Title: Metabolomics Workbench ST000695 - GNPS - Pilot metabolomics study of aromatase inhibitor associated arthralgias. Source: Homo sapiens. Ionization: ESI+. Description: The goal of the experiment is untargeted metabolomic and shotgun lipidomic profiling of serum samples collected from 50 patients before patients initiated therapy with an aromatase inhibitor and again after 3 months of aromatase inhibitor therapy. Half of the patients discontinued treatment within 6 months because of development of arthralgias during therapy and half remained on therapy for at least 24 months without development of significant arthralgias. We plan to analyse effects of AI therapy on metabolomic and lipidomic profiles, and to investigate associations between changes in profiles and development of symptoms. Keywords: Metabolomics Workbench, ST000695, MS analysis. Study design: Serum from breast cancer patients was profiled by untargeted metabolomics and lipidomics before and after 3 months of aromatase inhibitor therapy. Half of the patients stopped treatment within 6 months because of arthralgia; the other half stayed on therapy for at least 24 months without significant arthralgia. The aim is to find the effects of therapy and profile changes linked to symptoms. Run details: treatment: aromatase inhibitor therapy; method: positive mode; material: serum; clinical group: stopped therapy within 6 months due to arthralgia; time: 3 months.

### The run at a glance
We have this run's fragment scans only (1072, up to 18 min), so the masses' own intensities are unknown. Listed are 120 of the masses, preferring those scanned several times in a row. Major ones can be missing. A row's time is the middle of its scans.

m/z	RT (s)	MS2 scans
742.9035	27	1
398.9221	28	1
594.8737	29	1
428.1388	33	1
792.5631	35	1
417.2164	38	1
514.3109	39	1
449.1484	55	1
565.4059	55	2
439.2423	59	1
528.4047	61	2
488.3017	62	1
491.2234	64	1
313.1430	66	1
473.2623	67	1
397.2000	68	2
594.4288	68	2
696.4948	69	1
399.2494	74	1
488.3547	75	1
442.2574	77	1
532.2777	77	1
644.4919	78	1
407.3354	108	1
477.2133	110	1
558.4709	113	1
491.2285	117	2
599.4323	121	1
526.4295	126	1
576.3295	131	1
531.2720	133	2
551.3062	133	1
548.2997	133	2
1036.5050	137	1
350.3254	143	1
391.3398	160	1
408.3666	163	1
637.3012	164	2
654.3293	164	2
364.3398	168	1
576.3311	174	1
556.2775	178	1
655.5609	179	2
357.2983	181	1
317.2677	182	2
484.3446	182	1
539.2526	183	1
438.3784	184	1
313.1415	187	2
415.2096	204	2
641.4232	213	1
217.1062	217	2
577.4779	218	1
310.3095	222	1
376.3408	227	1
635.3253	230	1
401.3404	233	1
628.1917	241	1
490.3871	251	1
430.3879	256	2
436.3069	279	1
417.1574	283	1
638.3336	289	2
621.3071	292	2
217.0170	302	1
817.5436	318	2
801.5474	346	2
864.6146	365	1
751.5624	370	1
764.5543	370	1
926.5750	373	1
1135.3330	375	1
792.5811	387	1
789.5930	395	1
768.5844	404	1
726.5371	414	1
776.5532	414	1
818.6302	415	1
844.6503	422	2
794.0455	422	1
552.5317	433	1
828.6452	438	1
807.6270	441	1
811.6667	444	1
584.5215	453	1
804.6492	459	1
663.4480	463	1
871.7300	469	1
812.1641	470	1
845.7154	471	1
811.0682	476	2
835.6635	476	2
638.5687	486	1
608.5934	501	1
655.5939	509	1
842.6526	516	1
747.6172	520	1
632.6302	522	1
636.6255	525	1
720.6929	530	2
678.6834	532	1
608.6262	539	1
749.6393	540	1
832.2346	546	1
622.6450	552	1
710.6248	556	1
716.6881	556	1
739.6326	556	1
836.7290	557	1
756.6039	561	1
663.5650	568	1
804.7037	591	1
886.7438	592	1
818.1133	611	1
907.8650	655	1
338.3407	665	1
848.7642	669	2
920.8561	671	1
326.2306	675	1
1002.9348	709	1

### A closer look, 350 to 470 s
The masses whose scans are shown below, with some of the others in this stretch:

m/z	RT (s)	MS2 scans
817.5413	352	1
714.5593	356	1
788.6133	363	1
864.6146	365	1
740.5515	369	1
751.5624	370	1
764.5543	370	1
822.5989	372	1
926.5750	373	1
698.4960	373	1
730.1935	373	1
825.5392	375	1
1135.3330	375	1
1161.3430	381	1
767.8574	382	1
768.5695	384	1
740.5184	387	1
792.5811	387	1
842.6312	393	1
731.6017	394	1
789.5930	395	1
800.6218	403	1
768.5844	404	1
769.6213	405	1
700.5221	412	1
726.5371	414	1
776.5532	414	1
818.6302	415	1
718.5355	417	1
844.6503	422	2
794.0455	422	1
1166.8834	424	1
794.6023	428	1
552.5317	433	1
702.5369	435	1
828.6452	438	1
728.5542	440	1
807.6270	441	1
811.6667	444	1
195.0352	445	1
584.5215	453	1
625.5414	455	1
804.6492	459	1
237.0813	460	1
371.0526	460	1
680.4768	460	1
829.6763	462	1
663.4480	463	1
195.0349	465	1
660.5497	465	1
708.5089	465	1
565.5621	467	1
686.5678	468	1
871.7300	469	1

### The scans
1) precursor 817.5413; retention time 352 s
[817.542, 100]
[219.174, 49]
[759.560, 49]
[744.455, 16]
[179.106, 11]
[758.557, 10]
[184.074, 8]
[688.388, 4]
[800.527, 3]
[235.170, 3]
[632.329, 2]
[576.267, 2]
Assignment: Ion formula C48H73N4O7+; adduct and structure open.
Annotated peaks: m/z 179.106 C11H15O2+; m/z 219.174 C15H23O+; m/z 235.170 C15H23O2+; m/z 744.455 C44H62N3O7+ loss of C4H11N; m/z 759.560 C47H73N3O5+•; m/z 817.542 precursor
Chance of each structure for C48H69N3O7 [M+NH4]+: CC(C)(C)c1cc(Cn2c(=O)n(Cc3cc(C(C)(C)C)c(O)c(C(C)(C)C)c3)c(=O)n(Cc3cc(C(C)(C)C)c(O)c(C(C)(C)CO)c3)c2=O)cc(C(C)(C)C)c1O (in silico) (0.08); CC(C)(C)c1cc(Cn2c(=O)n(Cc3cc(C(C)(C)C)c(O)c(C(C)(C)C)c3)c(=O)n(Cc3cc(C(C)(C)C)c(O)c(C(C)(C)C)c3O)c2=O)cc(C(C)(C)C)c1O (in silico) (0.06); none of these (0.86)

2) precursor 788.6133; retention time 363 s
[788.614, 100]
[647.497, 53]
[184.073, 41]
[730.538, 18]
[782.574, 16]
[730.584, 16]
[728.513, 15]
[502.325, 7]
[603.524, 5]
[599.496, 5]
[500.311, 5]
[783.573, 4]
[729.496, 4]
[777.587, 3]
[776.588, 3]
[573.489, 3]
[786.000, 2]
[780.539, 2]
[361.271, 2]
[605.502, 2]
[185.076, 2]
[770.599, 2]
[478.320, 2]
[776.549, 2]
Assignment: PC 36:1, C44H86NO8P, [M+H]+; phosphatidylcholine by its class-specific fragments.
Annotated peaks: m/z 184.073 C5H15NO4P+; m/z 730.538 C40H77NO8P+ loss of C4H10; m/z 788.614 precursor

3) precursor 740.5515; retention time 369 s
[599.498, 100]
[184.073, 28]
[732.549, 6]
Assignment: Ion formula C42H79NO7P+; adduct and structure open.
Annotated peaks: m/z 184.073 C5H15NO4P+

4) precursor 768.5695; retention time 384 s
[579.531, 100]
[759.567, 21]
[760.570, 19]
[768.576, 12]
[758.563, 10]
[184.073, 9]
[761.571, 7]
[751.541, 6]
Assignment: Best ion formula, uncertain: C44H81NO7P+. What was isolated is the M+2 isotope of that ion.

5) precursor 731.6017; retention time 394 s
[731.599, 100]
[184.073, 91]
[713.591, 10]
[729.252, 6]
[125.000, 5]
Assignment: SM 36:1;O2, C41H83N2O6P, [M+H]+; sphingomyelin by its class-specific fragments.
Annotated peaks: m/z 125.000 C2H6O4P+; m/z 184.073 C5H15NO4P+; m/z 731.599 precursor

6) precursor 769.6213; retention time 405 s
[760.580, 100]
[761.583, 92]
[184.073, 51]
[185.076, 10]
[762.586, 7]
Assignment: Formula only (level 4): ion C44H86N2O6P+; adduct uncertain.
Annotated peaks: m/z 184.073 C5H15NO4P+

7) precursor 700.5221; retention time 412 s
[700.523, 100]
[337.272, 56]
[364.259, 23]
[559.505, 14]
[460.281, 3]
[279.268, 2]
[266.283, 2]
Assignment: C39H74NO7P, seen as [M+H]+: PE O-34:3.
Annotated peaks: m/z 266.283 C18H36N+; m/z 279.268 C19H35O+; m/z 337.272 C21H37O3+; m/z 364.259 C18H39NO4P+; m/z 460.281 C23H43NO6P+; m/z 700.523 precursor

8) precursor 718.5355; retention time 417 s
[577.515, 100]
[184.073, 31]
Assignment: Ion formula C39H77NO8P+; adduct and structure open.
Annotated peaks: m/z 184.073 C5H15NO4P+

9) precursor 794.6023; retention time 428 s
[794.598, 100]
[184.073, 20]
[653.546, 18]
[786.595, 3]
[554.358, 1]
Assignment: Level 3: PC O-38:5 | C46H84NO7P | [M+H]+.
Annotated peaks: m/z 184.073 C5H15NO4P+; m/z 794.598 precursor

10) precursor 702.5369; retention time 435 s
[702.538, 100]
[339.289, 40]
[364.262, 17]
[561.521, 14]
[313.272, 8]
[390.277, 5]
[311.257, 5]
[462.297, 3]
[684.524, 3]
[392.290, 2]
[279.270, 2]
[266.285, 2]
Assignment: Candidate ion formulas, none certain: C41H72N3O6+ 0.35. Losses from the precursor: C2H8NO4P to 561.521.

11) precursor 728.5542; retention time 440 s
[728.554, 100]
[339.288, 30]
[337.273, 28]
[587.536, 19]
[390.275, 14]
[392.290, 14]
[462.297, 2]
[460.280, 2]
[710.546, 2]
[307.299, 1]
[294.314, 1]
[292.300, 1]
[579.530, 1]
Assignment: C41H79NO7P+; most likely C41H78NO7P as [M+H]+. No structure assigned. Class: Glycerophospholipids.
Annotated peaks: m/z 307.299 C21H39O+; m/z 337.273 C21H37O3+; m/z 339.288 C21H39O3+; m/z 390.275 C20H41NO4P+; m/z 392.290 C24H40O4+•; m/z 462.297 C23H45NO6P+; m/z 710.546 C41H77NO6P+ loss of H2O; m/z 728.554 precursor

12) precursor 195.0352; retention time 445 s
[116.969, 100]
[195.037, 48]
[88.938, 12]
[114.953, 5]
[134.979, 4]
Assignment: Reads as inorganic or metal-containing ion.

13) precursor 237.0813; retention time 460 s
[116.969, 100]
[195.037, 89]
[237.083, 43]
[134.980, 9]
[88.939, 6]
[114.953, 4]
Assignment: Reads as inorganic or metal-containing ion.

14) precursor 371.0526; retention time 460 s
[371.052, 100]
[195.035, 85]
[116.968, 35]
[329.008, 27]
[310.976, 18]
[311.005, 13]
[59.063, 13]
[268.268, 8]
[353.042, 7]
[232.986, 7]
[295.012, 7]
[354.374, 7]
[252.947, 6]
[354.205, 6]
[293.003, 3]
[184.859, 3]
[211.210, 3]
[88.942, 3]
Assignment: Reads as metal adduct ion. This scan alone may not settle the call.

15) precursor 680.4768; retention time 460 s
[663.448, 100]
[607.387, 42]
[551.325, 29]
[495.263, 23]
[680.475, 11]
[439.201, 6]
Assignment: Best ion formula, uncertain: C42H67NO4P+. This ion alone may not settle the call.

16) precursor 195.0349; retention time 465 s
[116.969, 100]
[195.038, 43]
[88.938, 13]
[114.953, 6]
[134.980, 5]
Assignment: Reads as inorganic or metal-containing ion.

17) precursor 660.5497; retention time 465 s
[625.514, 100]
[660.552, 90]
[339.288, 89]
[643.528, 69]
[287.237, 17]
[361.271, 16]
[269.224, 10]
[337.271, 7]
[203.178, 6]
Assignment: Ion formula C39H75NNaO5+; adduct and structure open. This ion alone may not settle the call.
Annotated peaks: m/z 287.237 C20H31O+; m/z 337.271 C19H38NaO3+; m/z 361.271 C21H38NaO3+; m/z 643.528 C39H72NaO5+ loss of NH3; m/z 660.552 precursor

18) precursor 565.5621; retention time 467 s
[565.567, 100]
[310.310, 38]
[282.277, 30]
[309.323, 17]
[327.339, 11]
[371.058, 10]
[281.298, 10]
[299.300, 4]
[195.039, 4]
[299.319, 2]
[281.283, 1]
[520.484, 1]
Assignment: Ion formula C36H73N2O2+; adduct and structure open. This scan alone may not settle the call.

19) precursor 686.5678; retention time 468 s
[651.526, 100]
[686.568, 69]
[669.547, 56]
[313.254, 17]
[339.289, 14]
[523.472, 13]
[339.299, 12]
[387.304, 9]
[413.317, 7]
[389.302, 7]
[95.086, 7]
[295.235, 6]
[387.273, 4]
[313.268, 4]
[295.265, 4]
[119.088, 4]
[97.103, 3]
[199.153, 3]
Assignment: Ion formula C43H76NO5+; adduct and structure open.

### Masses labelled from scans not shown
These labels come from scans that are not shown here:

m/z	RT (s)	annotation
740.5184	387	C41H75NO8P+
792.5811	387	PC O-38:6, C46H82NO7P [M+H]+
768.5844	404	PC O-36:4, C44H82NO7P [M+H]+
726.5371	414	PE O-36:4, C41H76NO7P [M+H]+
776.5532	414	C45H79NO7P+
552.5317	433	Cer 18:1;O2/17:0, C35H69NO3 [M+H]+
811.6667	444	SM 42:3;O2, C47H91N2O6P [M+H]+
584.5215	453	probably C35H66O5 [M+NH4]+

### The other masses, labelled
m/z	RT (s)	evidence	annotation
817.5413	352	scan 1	C48H73N4O7+
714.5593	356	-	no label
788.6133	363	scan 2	PC 36:1, C44H86NO8P [M+H]+
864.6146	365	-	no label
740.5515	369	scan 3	C42H79NO7P+
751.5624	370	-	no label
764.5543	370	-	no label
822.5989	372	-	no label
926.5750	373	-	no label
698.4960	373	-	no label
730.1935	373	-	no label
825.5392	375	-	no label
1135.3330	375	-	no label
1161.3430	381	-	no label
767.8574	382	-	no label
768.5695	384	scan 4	perhaps an isotope peak of C44H81NO7P+
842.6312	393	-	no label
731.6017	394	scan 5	SM 36:1;O2, C41H83N2O6P [M+H]+
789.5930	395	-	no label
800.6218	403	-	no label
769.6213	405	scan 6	C44H86N2O6P+
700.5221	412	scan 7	putatively PE O-34:3, C39H74NO7P [M+H]+
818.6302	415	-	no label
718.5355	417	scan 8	C39H77NO8P+
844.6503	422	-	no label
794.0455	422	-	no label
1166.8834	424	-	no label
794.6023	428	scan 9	PC O-38:5, C46H84NO7P [M+H]+
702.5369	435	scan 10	no label
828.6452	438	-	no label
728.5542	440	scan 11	probably C41H78NO7P [M+H]+
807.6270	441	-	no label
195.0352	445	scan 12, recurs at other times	probably an inorganic or metal-containing ion (perhaps background, or a peak's tail)
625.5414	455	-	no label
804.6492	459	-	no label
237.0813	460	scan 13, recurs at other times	probably an inorganic or metal-containing ion (perhaps background, or a peak's tail)
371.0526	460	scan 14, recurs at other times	probably a metal adduct ion (perhaps background, or a peak's tail)
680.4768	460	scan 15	tentatively C42H67NO4P+
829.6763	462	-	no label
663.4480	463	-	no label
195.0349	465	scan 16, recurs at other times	probably an inorganic or metal-containing ion (perhaps background, or a peak's tail)
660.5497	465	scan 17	probably C39H75NNaO5+
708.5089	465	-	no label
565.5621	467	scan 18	probably C36H73N2O2+
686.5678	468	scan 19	probably C43H76NO5+
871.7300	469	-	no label